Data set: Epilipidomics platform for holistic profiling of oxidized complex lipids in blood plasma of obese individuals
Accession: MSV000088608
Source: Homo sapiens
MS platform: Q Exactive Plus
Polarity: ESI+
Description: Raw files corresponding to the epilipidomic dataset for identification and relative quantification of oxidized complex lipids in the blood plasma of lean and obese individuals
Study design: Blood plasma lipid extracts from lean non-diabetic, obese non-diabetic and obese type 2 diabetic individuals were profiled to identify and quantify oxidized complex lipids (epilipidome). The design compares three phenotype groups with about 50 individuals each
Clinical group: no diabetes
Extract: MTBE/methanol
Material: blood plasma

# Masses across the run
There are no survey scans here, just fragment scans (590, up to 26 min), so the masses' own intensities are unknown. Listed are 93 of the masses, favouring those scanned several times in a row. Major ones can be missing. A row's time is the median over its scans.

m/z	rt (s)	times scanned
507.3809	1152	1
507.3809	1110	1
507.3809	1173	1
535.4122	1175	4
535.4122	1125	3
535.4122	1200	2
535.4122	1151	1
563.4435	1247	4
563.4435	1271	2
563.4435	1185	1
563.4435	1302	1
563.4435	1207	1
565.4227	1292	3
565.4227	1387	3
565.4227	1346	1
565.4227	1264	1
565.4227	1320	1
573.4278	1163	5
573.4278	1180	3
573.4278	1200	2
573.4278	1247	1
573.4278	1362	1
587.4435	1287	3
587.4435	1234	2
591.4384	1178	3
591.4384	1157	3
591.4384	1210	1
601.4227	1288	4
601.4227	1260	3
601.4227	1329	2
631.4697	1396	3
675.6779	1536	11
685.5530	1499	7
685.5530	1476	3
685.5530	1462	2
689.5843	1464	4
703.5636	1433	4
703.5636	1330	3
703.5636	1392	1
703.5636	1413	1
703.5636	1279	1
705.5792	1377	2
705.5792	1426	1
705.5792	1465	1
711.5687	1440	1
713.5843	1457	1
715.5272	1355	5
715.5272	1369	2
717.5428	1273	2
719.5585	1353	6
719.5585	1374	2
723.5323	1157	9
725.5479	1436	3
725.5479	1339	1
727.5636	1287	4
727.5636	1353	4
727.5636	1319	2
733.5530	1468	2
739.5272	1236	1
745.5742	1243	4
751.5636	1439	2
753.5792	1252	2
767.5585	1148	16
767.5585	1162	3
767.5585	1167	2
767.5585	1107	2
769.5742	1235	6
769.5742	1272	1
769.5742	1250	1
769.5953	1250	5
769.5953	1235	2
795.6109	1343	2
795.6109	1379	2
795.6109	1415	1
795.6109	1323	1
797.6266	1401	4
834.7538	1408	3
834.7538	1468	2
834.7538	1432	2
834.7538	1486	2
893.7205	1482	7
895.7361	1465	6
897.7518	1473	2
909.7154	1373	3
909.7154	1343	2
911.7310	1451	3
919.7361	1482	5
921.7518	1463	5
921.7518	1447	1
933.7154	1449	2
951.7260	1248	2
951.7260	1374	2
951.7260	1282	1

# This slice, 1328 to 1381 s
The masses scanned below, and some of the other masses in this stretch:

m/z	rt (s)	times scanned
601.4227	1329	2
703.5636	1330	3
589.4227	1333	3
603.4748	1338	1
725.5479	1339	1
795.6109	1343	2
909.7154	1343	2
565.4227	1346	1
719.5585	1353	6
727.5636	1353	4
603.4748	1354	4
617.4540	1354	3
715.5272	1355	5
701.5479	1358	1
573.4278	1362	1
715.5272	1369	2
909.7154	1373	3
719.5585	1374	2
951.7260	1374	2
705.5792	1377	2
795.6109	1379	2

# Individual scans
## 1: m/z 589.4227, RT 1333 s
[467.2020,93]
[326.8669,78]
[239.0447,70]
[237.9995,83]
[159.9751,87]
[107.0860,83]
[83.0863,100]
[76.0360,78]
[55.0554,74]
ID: Ion formula probably C32H62O7P+. A better scan would help confirm this.

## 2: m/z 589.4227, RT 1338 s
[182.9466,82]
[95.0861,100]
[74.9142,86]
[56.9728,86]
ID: Ion formula probably C32H62O7P+. A better scan would help confirm this.

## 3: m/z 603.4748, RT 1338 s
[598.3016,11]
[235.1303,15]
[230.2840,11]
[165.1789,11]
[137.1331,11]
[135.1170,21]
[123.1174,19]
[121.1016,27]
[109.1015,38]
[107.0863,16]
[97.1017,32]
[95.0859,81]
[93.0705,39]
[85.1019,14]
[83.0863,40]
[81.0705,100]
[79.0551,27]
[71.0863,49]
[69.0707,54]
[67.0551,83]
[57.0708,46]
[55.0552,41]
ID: Small ions: 137.1331 C10H17+, 135.1170 C10H15+, 123.1174 C9H15+, 121.1016 C9H13+, 109.1015 C8H13+, 107.0863 C8H11+, 97.1017 C7H13+, 95.0859 C7H11+, 93.0705 C7H9+, 85.1019 C6H13+, 83.0863 C6H11+, 81.0705 C6H9+, 71.0863 C5H11+.

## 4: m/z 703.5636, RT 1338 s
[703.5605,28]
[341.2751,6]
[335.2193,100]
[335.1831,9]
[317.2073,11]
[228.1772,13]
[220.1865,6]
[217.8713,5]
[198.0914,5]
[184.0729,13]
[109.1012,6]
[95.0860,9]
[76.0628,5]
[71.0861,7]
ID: Ion formula probably C45H76NaO4+.

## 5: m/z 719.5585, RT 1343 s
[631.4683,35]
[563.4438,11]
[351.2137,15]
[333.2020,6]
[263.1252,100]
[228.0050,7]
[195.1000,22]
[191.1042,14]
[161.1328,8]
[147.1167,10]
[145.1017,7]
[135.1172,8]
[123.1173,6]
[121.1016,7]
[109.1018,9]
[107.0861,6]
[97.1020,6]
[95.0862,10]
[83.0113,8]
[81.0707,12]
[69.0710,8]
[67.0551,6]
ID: Ion formula probably C45H76NaO5+.

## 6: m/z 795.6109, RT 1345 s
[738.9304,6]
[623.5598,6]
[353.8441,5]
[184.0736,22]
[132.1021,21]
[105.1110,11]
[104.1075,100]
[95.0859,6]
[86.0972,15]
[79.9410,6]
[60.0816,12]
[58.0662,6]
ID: Small ions: 132.1021 C6H14NO2+, 104.1075 C5H14NO+, 95.0859 C7H11+, 86.0972 C5H12N+.

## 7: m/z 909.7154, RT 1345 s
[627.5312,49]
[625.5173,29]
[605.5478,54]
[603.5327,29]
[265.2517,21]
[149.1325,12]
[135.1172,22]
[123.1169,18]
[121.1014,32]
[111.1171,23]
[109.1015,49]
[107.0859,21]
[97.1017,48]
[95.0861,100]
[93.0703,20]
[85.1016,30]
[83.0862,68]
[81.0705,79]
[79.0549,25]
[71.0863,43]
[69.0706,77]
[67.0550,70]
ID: Ion formula probably C55H98NaO8+.
Peak formulas, by exact mass: 67.0550 C5H7+; 69.0706 C5H9+; 71.0863 C5H11+; 79.0549 C6H7+; 81.0705 C6H9+; 83.0862 C6H11+; 85.1016 C6H13+; 93.0703 C7H9+; 95.0861 C7H11+; 97.1017 C7H13+; 107.0859 C8H11+; 109.1015 C8H13+; 111.1171 C8H15+; 121.1014 C9H13+; 123.1169 C9H15+; 135.1172 C10H15+; 149.1325 C11H17+; 265.2517 C16H34NaO+

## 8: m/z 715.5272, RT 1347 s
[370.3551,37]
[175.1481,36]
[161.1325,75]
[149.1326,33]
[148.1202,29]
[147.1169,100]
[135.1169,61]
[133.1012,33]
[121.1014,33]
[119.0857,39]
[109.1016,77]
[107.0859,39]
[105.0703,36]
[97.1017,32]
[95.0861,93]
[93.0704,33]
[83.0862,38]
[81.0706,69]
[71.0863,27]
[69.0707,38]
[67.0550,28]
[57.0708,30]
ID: Small ions: 149.1326 C11H17+, 135.1169 C10H15+, 121.1014 C9H13+, 119.0857 C9H11+, 109.1016 C8H13+, 107.0859 C8H11+, 105.0703 C8H9+, 97.1017 C7H13+, 95.0861 C7H11+, 93.0704 C7H9+, 83.0862 C6H11+, 81.0706 C6H9+.

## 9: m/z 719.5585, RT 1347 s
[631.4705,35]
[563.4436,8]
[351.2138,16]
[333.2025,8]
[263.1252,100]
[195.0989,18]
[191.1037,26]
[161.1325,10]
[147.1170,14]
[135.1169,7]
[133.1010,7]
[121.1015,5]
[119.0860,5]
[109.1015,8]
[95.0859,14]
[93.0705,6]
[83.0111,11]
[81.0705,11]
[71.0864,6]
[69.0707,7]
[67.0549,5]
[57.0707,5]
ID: Ion formula probably C45H76NaO5+.

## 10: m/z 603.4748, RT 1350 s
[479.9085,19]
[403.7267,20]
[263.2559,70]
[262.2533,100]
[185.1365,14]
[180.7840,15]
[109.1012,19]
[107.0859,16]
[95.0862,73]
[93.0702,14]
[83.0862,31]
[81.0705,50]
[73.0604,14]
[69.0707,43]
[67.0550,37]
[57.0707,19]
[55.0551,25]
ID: Small ions: 109.1012 C8H13+, 107.0859 C8H11+, 95.0862 C7H11+, 93.0702 C7H9+, 83.0862 C6H11+, 81.0705 C6H9+, 67.0550 C5H7+.

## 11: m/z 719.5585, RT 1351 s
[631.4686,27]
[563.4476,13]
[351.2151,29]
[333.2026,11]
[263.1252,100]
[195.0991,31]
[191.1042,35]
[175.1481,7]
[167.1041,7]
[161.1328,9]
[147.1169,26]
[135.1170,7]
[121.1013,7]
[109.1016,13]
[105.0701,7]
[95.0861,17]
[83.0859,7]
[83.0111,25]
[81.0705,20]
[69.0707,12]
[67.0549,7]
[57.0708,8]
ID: Ion formula probably C45H76NaO5+.
Peak formulas, by exact mass: 57.0708 C4H9+; 67.0549 C5H7+; 69.0707 C5H9+; 81.0705 C6H9+; 83.0111 C2H4NaO2+; 83.0859 C6H11+; 95.0861 C7H11+; 105.0701 C8H9+; 109.1016 C8H13+; 121.1013 C9H13+; 135.1170 C10H15+; 147.1169 C11H15+; 161.1328 C12H17+; 167.1041 C8H16NaO2+; 175.1481 C13H19+; 191.1042 C10H16NaO2+; 195.0991 C9H16NaO3+; 351.2151 C18H32NaO5+; 563.4476 C38H59O3+

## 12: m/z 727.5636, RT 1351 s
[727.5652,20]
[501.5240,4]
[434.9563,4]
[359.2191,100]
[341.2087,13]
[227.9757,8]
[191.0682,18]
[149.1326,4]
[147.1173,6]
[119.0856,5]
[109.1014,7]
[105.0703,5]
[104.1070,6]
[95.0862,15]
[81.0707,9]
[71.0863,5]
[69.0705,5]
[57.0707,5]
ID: Ion formula probably C47H76NaO4+.

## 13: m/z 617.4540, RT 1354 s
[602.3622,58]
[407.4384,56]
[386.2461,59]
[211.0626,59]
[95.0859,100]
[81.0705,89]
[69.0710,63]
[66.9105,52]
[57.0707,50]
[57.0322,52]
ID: Tentatively the lipid PA 31:0 (C34H67O8P, [M+H-H2O]+).

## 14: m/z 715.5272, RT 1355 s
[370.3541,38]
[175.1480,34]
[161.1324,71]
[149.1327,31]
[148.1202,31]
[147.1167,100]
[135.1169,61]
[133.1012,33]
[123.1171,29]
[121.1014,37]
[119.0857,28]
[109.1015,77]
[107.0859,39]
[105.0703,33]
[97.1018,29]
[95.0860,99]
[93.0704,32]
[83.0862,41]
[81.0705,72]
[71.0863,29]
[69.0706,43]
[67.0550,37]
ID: Small ions: 149.1327 C11H17+, 123.1171 C9H15+, 121.1014 C9H13+, 119.0857 C9H11+, 109.1015 C8H13+, 107.0859 C8H11+, 105.0703 C8H9+, 97.1018 C7H13+, 95.0860 C7H11+, 93.0704 C7H9+, 83.0862 C6H11+, 81.0705 C6H9+, 71.0863 C5H11+, 69.0706 C5H9+.

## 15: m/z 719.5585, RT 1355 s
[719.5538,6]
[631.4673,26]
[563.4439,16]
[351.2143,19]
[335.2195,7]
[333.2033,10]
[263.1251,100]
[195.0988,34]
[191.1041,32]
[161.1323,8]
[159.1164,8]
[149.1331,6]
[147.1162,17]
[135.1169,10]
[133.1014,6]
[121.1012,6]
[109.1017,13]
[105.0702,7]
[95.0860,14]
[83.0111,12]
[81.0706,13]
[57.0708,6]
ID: Ion formula probably C45H76NaO5+.

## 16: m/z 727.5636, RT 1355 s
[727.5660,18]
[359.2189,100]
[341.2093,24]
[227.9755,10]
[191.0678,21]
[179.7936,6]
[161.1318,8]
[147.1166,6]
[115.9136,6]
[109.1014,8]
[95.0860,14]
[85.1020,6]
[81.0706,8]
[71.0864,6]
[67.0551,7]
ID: Ion formula probably C47H76NaO4+.

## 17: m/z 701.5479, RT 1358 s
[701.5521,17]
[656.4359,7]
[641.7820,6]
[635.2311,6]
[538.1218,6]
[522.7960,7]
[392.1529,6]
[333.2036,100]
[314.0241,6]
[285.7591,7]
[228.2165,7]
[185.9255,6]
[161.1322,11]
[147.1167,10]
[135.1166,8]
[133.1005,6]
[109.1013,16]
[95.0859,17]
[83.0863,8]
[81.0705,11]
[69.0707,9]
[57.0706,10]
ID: Ion formula probably C45H74NaO4+.

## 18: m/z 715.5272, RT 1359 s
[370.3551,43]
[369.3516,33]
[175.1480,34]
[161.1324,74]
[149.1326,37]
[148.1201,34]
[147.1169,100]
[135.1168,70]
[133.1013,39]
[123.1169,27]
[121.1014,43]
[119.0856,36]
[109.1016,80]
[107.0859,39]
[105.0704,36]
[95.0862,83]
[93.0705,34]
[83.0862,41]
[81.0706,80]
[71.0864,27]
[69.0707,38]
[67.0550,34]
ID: Small ions: 149.1326 C11H17+, 133.1013 C10H13+, 123.1169 C9H15+, 121.1014 C9H13+, 119.0856 C9H11+, 109.1016 C8H13+, 107.0859 C8H11+, 105.0704 C8H9+, 95.0862 C7H11+, 93.0705 C7H9+, 83.0862 C6H11+, 81.0706 C6H9+.

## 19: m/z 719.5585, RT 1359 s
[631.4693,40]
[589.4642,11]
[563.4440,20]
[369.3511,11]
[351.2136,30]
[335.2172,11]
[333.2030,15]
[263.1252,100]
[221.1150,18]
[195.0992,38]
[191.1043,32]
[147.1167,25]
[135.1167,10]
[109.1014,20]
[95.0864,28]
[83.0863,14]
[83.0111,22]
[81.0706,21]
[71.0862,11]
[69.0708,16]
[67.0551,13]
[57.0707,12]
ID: Ion formula probably C45H76NaO5+.
Peak formulas, by exact mass: 57.0707 C4H9+; 67.0551 C5H7+; 69.0708 C5H9+; 71.0862 C5H11+; 81.0706 C6H9+; 83.0111 C2H4NaO2+; 83.0863 C6H11+; 95.0864 C7H11+; 109.1014 C8H13+; 135.1167 C10H15+; 147.1167 C11H15+; 191.1043 C10H16NaO2+; 195.0992 C9H16NaO3+; 221.1150 C11H18NaO3+

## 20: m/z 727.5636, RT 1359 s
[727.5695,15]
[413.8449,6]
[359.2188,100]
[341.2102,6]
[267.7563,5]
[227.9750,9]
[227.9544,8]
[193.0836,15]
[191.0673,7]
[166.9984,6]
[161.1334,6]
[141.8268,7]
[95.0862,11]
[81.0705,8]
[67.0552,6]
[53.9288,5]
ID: Small ions: 161.1334 C12H17+, 95.0862 C7H11+, 81.0705 C6H9+.

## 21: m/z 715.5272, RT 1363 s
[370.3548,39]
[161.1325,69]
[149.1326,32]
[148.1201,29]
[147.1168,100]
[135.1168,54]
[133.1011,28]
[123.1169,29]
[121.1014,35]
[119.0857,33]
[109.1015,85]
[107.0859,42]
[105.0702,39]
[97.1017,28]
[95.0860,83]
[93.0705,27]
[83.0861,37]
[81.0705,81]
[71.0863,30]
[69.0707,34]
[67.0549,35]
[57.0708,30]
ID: Small ions: 149.1326 C11H17+, 123.1169 C9H15+, 121.1014 C9H13+, 119.0857 C9H11+, 109.1015 C8H13+, 107.0859 C8H11+, 105.0702 C8H9+, 97.1017 C7H13+, 95.0860 C7H11+, 93.0705 C7H9+, 83.0861 C6H11+, 81.0705 C6H9+, 71.0863 C5H11+, 67.0549 C5H7+.

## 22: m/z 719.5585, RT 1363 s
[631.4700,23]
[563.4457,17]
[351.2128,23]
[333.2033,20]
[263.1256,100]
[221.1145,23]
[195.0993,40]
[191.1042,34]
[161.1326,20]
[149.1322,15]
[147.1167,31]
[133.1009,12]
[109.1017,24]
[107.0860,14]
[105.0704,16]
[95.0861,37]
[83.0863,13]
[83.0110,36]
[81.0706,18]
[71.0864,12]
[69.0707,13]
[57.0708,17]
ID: Ion formula probably C45H76NaO5+.
Peak formulas, by exact mass: 57.0708 C4H9+; 69.0707 C5H9+; 71.0864 C5H11+; 81.0706 C6H9+; 83.0110 C2H4NaO2+; 83.0863 C6H11+; 95.0861 C7H11+; 105.0704 C8H9+; 107.0860 C8H11+; 109.1017 C8H13+; 133.1009 C10H13+; 147.1167 C11H15+; 149.1322 C11H17+; 161.1326 C12H17+; 191.1042 C10H16NaO2+; 195.0993 C9H16NaO3+; 263.1256 C13H20NaO4+; 563.4457 C36H60NaO3+ (loss of C9H16O2)

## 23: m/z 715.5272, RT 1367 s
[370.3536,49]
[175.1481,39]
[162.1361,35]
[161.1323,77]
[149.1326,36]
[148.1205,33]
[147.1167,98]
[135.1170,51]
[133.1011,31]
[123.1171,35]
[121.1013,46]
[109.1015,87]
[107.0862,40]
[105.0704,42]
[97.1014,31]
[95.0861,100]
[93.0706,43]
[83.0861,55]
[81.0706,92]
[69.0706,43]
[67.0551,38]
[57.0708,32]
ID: Small ions: 135.1170 C10H15+, 123.1171 C9H15+, 121.1013 C9H13+, 109.1015 C8H13+, 107.0862 C8H11+, 105.0704 C8H9+, 97.1014 C7H13+, 95.0861 C7H11+, 93.0706 C7H9+, 83.0861 C6H11+, 81.0706 C6H9+, 69.0706 C5H9+.

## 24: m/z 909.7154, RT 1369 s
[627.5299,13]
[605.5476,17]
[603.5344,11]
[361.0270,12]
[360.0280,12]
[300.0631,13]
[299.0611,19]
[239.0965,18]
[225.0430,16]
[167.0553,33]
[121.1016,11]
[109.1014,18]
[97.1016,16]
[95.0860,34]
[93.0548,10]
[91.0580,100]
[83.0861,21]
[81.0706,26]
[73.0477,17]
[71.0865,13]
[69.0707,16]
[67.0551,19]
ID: Small ions: 121.1016 C9H13+, 109.1014 C8H13+, 97.1016 C7H13+, 95.0860 C7H11+, 93.0548 C3H9O3+, 83.0861 C6H11+, 81.0706 C6H9+.

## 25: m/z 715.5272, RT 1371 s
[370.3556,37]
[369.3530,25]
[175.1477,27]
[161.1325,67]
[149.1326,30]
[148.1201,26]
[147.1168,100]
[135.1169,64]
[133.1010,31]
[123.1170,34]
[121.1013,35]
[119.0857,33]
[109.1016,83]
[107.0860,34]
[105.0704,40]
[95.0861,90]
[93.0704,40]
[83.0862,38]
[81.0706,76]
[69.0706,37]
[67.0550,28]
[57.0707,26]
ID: Small ions: 123.1170 C9H15+, 121.1013 C9H13+, 119.0857 C9H11+, 109.1016 C8H13+, 107.0860 C8H11+, 105.0704 C8H9+, 95.0861 C7H11+, 93.0704 C7H9+, 83.0862 C6H11+, 81.0706 C6H9+.

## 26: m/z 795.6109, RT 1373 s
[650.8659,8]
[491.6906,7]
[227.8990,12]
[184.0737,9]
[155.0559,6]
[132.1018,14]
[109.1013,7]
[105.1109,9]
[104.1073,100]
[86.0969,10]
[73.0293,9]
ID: Small ions: 109.1013 C8H13+, 104.1073 C5H14NO+, 86.0969 C5H12N+.

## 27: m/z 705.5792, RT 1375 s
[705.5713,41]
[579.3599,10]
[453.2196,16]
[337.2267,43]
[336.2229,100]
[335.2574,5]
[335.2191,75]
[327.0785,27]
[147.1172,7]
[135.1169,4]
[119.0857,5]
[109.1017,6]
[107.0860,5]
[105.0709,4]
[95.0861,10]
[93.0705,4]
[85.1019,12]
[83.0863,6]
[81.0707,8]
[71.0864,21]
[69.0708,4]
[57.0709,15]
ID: Small ions: 147.1172 C11H15+, 119.0857 C9H11+, 109.1017 C8H13+, 95.0861 C7H11+, 85.1019 C6H13+, 83.0863 C6H11+.

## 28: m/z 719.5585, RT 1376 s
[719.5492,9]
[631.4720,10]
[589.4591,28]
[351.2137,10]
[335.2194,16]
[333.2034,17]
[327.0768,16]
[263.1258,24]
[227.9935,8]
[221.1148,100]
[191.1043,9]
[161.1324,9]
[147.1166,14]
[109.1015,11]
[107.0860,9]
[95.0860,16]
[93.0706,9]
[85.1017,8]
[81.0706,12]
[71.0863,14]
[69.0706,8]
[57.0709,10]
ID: Small ions: 109.1015 C8H13+, 107.0860 C8H11+, 95.0860 C7H11+, 93.0706 C7H9+, 85.1017 C6H13+, 81.0706 C6H9+, 71.0863 C5H11+, 69.0706 C5H9+.

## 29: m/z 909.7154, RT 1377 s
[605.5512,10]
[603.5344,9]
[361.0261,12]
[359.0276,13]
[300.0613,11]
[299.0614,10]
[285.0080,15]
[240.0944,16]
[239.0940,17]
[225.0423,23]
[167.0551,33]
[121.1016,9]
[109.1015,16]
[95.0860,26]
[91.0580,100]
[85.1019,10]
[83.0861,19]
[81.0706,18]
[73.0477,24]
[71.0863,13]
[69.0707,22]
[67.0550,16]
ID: Small ions: 121.1016 C9H13+, 109.1015 C8H13+, 95.0860 C7H11+, 85.1019 C6H13+, 83.0861 C6H11+, 81.0706 C6H9+, 71.0863 C5H11+.

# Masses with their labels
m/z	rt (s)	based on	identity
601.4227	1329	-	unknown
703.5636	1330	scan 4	tentatively C45H76NaO4+
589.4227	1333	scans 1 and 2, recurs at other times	tentatively C32H62O7P+ (perhaps background, or a peak's tail)
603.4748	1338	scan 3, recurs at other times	unknown (perhaps background, or a peak's tail)
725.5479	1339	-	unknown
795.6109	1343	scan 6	unknown
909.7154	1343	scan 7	tentatively C55H98NaO8+
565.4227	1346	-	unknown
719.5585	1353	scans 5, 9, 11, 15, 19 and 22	tentatively C45H76NaO5+
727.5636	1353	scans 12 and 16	tentatively C47H76NaO4+
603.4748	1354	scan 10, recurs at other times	unknown (perhaps background, or a peak's tail)
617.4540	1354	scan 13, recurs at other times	tentatively PA 31:0, C34H67O8P [M+H-H2O]+ (perhaps background, or a peak's tail)
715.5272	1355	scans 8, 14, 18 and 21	unknown
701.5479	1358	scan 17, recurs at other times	tentatively C45H74NaO4+ (perhaps background, or a peak's tail)
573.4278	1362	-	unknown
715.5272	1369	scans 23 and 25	unknown
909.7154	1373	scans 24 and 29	unknown
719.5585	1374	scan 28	unknown
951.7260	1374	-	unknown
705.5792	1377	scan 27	unknown
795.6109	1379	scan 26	unknown